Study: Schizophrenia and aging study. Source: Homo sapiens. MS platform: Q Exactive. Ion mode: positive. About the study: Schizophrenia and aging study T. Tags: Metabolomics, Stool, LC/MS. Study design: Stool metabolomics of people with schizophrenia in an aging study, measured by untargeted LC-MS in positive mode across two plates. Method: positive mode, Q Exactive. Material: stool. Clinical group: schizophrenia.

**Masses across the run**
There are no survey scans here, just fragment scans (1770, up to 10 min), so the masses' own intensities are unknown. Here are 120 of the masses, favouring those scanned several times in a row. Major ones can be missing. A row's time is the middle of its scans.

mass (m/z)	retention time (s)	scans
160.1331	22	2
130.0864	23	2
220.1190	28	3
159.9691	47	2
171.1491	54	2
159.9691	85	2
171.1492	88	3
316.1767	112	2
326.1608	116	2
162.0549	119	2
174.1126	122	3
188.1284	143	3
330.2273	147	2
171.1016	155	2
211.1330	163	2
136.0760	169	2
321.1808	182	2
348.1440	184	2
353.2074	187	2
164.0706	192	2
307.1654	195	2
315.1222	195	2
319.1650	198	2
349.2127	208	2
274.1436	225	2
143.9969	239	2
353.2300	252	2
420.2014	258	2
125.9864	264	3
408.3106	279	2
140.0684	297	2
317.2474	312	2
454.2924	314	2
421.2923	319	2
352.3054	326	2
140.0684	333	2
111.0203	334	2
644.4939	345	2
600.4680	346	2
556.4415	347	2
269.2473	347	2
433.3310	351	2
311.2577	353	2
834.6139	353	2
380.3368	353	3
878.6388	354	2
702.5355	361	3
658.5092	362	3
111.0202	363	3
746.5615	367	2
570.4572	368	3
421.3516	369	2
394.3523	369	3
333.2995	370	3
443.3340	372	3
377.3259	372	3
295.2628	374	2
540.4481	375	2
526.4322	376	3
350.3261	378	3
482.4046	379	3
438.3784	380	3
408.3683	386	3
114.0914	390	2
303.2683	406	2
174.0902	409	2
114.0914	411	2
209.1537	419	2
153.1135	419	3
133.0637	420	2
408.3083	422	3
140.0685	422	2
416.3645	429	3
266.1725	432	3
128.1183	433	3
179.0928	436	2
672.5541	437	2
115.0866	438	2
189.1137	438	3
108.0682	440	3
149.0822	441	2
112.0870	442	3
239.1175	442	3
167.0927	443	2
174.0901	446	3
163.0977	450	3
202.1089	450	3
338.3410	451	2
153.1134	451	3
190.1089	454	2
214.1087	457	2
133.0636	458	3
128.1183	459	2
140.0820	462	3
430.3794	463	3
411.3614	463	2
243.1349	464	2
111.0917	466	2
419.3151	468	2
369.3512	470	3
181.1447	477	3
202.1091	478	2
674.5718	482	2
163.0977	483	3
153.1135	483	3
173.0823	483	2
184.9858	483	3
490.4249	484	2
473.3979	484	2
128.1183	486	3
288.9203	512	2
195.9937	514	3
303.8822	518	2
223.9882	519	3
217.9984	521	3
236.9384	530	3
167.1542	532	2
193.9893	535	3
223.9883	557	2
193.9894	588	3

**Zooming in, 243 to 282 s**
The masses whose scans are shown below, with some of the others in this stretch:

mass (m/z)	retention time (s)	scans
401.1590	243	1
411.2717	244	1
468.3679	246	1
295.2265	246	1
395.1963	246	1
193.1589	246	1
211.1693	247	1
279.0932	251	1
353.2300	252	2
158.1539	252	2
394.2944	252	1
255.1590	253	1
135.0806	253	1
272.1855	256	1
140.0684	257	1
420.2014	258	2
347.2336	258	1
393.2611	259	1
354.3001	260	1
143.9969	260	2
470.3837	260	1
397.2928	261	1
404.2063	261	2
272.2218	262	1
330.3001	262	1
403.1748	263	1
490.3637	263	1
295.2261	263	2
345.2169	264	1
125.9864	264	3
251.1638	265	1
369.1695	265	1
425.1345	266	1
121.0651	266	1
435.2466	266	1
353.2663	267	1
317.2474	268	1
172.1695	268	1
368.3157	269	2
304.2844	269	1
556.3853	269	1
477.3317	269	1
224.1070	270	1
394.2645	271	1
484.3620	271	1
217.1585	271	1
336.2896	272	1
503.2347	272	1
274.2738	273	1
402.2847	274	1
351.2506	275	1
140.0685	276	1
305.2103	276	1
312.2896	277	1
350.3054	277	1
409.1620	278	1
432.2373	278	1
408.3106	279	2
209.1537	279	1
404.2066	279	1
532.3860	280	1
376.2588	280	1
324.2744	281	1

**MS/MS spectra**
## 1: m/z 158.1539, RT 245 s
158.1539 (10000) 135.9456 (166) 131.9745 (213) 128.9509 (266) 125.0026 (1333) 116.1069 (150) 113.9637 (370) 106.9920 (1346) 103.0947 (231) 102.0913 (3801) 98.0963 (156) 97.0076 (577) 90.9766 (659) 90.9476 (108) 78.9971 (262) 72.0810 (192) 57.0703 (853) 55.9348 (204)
The ion is C9H20NO+. Confidence 1.00.

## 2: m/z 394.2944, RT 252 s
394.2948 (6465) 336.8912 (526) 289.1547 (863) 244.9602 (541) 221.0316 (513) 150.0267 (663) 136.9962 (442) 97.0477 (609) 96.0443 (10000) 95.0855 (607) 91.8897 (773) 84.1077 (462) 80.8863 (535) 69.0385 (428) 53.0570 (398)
Small ions: 96.0443 C5H6NO+, 95.0855 C7H11+. Formula: undetermined. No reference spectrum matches.

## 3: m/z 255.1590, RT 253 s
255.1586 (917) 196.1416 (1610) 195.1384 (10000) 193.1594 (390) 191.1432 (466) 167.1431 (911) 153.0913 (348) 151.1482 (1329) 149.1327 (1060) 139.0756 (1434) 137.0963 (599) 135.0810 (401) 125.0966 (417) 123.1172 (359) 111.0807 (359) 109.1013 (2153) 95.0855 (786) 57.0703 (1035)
The ion is C14H23O4+. Confidence 0.99.

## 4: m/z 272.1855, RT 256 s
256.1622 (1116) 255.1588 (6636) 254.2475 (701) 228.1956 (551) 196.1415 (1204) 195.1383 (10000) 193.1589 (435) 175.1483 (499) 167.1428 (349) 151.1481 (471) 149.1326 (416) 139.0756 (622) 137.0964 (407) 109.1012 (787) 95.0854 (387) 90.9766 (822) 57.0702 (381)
The ion is C14H26NO4+. Confidence 1.00.

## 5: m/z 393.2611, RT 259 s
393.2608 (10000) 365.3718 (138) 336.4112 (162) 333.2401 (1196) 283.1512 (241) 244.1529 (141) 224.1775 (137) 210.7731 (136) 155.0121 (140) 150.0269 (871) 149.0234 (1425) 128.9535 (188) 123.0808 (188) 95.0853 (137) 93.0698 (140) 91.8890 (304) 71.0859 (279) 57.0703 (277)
Precursor loses C2H4O2 to 333.2401. Best ion formula, uncertain: C21H38NaO5+.

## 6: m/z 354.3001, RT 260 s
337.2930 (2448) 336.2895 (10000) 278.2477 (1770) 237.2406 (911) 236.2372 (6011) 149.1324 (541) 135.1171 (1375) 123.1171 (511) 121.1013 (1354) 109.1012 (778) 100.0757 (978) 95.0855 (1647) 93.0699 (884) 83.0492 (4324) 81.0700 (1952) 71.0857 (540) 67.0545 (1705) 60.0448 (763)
Ion C21H40NO3+, likely [M+H]+ of C21H39NO3; structure open. Confidence 0.87.

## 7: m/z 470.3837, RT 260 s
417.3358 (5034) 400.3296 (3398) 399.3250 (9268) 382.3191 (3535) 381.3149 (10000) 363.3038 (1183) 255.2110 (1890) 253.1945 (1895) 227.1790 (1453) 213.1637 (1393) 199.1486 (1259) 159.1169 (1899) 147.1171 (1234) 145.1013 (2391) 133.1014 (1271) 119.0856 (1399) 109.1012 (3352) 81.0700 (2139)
Ion C27H52NO5+, likely [M+NH4]+ of C27H48O5; structure open. Confidence 0.98. Likely class: Steroids and steroid derivatives.
Ranked candidates for C27H48O5 [M+NH4]+:
  0.14 5beta-Bufol, CC(CCCC(C)(O)CO)C1CCC2C3C(O)CC4CC(O)CCC4(C)C3CC(O)C12C
  0.08 5b-Cholestane-3a,7a,12a,24,25-pentol, CC(CCC(O)C(C)(C)O)C1CCC2C3C(O)CC4CC(O)CCC4(C)C3CC(O)C12C
  0.05 5b-Cholestane-3a,7a,12a,23R,25-pentol, CC(CC(O)CC(C)(C)O)C1CCC2C3C(O)CC4CC(O)CCC4(C)C3CC(O)C12C
  0.04 5beta-cholestane-3alpha,7alpha,12alpha,24,26-pentol, CC(CO)C(O)CCC(C)C1CCC2C3C(O)CC4CC(O)CCC4(C)C3CC(O)C12C
  0.69 none of these

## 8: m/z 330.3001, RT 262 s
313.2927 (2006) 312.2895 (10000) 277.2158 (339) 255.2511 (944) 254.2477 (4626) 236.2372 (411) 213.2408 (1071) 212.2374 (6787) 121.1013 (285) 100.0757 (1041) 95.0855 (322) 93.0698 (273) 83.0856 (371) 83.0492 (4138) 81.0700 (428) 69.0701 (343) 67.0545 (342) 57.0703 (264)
Ion C19H40NO3+, likely [M+H]+ of C19H39NO3; structure open. Confidence 0.96.

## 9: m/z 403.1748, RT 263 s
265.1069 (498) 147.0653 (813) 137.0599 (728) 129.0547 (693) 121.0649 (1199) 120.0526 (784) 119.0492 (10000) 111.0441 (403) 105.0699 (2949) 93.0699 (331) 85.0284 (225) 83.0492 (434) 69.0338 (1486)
Ion C22H27O7+, likely [M+H]+ of C22H26O7; structure open. Confidence 0.96.
Ranked candidates for C22H26O7 [M+H]+:
  0.06 Cc1ccc(C2OC3COC(c4ccc(CO)cc4)OC3C(C(O)CO)O2)cc1 (in silico)
  0.04 Cc1ccc(C2OCC3OC(c4ccc(CO)cc4)OC(C(O)CO)C3O2)cc1 (in silico)
  0.04 Cc1ccc(C(=O)OCC(O)C(O)C(O)C2COC(c3ccc(C)cc3)O2)cc1 (in silico)
  0.86 none of these

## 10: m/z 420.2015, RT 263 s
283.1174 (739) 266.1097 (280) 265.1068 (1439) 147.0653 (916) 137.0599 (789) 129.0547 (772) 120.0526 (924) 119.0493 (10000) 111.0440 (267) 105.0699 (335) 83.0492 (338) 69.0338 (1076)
Appears at about the same time as scan 9, and together they fit one molecule, C22H26O7, as [M+H]+ there and [M+NH4]+ here. So this ion is probably C22H30NO7+.

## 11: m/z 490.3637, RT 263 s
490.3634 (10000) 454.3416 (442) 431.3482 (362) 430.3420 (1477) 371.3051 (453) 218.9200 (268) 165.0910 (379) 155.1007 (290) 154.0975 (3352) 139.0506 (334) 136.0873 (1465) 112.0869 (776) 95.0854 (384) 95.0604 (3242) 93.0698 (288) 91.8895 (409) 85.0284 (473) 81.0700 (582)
Best ion formula, uncertain: C28H48N3O4+. Confidence 0.51.

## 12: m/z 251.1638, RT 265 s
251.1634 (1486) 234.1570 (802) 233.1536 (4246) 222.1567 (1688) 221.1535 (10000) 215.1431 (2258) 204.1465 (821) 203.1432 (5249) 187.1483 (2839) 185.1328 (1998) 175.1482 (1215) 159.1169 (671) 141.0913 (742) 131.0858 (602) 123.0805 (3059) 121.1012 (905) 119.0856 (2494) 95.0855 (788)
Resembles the [M+H]+ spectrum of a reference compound (CC(C(=O)O)=C1CCC2(C)CCC(O)C(C)C2C1=O, m/z 267.1591); the precursor differs by -O. Formula C15H22O3, [M+H]+. The formula is firmer than the structure.

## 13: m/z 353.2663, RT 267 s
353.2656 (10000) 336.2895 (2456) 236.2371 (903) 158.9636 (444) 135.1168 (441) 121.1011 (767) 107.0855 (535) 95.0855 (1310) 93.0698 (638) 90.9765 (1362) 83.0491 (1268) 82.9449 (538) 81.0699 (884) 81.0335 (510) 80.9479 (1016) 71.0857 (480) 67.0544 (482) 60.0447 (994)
Small ions: 121.1011 C9H13+, 95.0855 C7H11+, 83.0491 C5H7O+, 81.0699 C6H9+, 60.0447 C2H6NO+. Formula: undetermined. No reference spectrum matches.

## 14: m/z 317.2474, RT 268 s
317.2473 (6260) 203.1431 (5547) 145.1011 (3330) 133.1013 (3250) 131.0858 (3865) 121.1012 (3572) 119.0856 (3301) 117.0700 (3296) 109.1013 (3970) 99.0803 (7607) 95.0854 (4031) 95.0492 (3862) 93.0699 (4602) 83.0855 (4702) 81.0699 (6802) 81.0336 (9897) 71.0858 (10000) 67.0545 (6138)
The ion is C21H33O2+. Confidence 0.99.
Ranked candidates for C21H32O2 [M+H]+:
  0.11 CCCCCC(=O)C=CC=CCCCCCCCc1ccco1 (in silico)
  0.89 none of these

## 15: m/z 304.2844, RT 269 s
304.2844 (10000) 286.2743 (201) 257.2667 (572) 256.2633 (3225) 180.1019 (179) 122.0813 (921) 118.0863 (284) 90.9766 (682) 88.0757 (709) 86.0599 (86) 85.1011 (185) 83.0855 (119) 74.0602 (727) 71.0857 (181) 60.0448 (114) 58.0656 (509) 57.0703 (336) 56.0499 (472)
The ion is C17H38NO3+. Confidence 0.98.

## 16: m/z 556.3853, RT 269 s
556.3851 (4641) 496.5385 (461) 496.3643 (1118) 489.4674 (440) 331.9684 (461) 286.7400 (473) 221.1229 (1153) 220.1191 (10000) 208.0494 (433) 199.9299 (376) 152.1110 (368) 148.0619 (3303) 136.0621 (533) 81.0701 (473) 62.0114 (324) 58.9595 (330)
Precursor loses C2H4O2 to 496.3643. Small ions: 148.0619 C6H6N5+, 136.0621 C5H6N5+. Formula: undetermined. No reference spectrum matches.

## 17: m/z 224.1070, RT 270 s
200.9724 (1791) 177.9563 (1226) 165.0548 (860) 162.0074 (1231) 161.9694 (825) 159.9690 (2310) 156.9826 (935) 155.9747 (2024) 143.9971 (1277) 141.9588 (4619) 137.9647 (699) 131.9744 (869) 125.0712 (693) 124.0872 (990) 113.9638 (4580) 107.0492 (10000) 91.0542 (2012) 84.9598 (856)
Best ion formula, uncertain: C15H14NO+. Some main peaks are unassigned, so the spectrum may be mixed.

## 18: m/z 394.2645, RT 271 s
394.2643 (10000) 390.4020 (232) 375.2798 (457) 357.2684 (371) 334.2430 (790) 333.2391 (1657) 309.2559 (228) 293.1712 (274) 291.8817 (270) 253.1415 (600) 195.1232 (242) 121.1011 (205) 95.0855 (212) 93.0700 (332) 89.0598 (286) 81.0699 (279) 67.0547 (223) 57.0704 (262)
Ion C21H38NaO5+, likely [M+Na]+ of C21H38O5; structure open. The selected precursor is its M+1 isotope peak. Confidence 0.81.

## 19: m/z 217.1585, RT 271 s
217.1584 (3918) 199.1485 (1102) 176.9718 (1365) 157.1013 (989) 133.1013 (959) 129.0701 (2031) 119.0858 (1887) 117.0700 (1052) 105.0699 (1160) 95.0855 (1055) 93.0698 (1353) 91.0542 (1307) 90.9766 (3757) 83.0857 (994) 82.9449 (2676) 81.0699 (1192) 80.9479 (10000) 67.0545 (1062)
Precursor loses H2O to 199.1485. The ion is C15H21O+. Some main peaks are unassigned, so the spectrum may be mixed.

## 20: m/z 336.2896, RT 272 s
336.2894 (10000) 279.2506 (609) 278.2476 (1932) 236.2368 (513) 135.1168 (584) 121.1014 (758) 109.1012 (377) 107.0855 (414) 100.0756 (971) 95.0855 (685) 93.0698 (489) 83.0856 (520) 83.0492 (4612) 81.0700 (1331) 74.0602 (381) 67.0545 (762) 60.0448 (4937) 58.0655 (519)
The ion is C21H38NO2+. Confidence 0.99.

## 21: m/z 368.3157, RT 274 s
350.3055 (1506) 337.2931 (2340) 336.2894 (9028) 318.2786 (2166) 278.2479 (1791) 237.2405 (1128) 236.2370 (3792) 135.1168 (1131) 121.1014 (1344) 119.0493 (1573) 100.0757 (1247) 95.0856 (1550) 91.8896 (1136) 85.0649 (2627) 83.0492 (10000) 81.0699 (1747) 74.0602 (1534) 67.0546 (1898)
Ion C22H42NO3+, likely [M+H]+ of C22H41NO3; structure open. Confidence 0.93.

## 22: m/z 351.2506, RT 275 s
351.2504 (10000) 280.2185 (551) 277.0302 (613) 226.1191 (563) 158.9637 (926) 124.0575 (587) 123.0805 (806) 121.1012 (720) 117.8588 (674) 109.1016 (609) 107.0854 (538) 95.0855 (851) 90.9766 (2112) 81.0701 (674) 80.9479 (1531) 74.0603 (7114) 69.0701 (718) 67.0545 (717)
Best ion formula, uncertain: C19H36NaO4+. Another ion of the same compound would help confirm this.

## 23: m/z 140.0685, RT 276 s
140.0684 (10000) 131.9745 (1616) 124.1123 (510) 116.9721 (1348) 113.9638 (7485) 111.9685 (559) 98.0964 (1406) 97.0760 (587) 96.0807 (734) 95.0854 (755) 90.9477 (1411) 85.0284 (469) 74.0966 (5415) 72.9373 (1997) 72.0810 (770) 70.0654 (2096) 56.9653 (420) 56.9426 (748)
Small ions: 72.0810 C4H10N+, 70.0654 C4H8N+. Formula: undetermined. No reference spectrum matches.

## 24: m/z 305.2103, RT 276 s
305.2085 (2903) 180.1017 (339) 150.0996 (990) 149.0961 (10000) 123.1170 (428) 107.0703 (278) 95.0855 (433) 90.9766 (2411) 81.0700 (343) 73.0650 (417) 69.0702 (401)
Ion C19H29O3+, likely [M+H]+ of C19H28O3; structure open. Confidence 0.95.
Ranked candidates for C19H28O3 [M+H]+:
  0.15 Cc1cc(C)c2c(c1C)OC(C)(CCCC(C)C(=O)O)CC2 (in silico)
  0.85 none of these

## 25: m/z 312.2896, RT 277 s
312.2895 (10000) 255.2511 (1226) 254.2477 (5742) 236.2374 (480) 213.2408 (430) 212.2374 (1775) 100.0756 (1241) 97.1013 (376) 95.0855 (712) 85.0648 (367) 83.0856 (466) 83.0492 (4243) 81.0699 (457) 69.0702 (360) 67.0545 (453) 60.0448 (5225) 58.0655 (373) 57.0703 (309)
Best ion formula, uncertain: C19H38NO2+. Confidence 0.77.

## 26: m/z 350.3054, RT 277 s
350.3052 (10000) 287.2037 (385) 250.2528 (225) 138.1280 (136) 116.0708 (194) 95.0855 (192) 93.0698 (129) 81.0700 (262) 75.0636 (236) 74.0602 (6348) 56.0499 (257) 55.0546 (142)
The ion is C22H40NO2+. Confidence 0.99.

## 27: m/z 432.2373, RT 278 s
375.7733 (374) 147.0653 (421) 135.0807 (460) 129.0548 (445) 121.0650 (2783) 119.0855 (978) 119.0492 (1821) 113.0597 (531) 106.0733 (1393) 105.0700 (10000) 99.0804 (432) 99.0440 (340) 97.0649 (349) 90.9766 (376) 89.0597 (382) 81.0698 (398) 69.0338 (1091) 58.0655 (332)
Ion C24H34NO6+, likely [M+NH4]+ of C24H30O6; structure open. Confidence 0.92.

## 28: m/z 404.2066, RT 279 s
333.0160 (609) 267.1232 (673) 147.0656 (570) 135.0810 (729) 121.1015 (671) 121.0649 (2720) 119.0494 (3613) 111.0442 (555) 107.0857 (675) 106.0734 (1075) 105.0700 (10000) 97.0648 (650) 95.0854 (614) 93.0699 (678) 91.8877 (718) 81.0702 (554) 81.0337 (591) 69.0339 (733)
Best ion formula, uncertain: C22H30NO6+. Confidence 0.59.
Ranked candidates for C22H26O6 [M+NH4]+:
  0.12 Cc1ccc(C2OC3COC(c4ccc(C)cc4)OC3C(C(O)CO)O2)cc1
  0.88 none of these

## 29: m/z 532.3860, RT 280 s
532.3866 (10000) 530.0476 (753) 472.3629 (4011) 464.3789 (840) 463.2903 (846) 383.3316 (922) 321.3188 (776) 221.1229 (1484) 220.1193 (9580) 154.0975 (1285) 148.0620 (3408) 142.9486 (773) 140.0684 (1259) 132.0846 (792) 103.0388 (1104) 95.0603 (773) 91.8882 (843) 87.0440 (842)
Small ions: 154.0975 C7H12N3O+, 148.0620 C6H6N5+, 103.0388 C4H7O3+, 95.0603 C5H7N2+, 87.0440 C4H7O2+. Formula: undetermined. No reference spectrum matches.

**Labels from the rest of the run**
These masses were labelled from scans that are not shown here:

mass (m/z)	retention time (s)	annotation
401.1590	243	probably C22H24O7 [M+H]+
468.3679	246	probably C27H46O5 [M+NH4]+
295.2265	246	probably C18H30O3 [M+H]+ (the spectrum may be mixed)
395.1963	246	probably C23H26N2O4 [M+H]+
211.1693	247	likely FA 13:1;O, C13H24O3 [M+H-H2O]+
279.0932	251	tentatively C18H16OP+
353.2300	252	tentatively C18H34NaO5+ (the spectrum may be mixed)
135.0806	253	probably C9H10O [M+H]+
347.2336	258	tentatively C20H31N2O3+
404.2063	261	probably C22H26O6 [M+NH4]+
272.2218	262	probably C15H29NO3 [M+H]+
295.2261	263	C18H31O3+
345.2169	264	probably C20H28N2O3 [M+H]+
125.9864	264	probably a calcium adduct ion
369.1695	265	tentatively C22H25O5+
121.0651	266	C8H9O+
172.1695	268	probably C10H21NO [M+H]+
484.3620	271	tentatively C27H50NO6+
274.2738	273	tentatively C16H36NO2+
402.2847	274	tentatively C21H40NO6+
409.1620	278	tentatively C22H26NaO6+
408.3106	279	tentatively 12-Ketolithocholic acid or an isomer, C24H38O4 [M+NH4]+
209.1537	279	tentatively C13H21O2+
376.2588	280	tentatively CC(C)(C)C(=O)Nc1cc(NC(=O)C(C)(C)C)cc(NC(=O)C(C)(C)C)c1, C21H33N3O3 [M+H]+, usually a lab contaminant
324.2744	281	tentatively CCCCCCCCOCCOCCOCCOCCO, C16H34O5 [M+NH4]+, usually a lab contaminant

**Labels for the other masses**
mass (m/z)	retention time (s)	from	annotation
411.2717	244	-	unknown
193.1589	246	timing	probably [M+H-2H2O]+ of the molecule that gives 211.1693 (likely FA 13:1;O)
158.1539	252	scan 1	C9H20NO+
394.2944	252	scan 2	unknown
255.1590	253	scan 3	C14H23O4+
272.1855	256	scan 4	C14H26NO4+
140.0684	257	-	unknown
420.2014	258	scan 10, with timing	probably [M+NH4]+ of the molecule that gives 403.1748 (C22H26O7)
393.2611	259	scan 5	tentatively C21H38NaO5+
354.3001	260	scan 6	probably C21H39NO3 [M+H]+
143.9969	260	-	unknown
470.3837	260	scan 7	probably C27H48O5 [M+NH4]+
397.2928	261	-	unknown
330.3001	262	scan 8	probably C19H39NO3 [M+H]+
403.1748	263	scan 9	probably C22H26O7 [M+H]+
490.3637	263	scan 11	tentatively C28H48N3O4+
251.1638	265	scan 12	probably C15H22O3 [M+H]+
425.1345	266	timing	probably [M+K]+ of the molecule that gives 404.2063 (C22H26O6)
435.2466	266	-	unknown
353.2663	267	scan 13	unknown
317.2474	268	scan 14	C21H33O2+
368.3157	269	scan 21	probably C22H41NO3 [M+H]+
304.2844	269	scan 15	C17H38NO3+
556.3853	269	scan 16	unknown
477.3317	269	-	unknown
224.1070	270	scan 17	tentatively C15H14NO+ (the spectrum may be mixed)
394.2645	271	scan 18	perhaps an isotope peak of C21H38NaO5+
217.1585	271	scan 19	probably C15H21O+ (the spectrum may be mixed)
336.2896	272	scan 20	C21H38NO2+
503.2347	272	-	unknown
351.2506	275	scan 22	tentatively C19H36NaO4+
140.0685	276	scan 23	unknown
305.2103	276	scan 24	probably C19H28O3 [M+H]+
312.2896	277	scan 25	tentatively C19H38NO2+
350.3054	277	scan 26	C22H40NO2+
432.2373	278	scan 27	probably C24H30O6 [M+NH4]+
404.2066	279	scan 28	tentatively C22H30NO6+
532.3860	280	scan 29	unknown

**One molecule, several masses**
- At 247 s, 2 masses probably come from one molecule, likely FA 13:1;O (C13H24O3): 211.1693 [M+H-H2O]+ and 193.1589 [M+H-2H2O]+.
- At 261 s, 2 masses probably come from one molecule, C22H26O6: 404.2063 [M+NH4]+ and 425.1345 [M+K]+.
- At 263 s, 2 masses probably come from one molecule, C22H26O7: 403.1748 [M+H]+ and 420.2014 [M+NH4]+.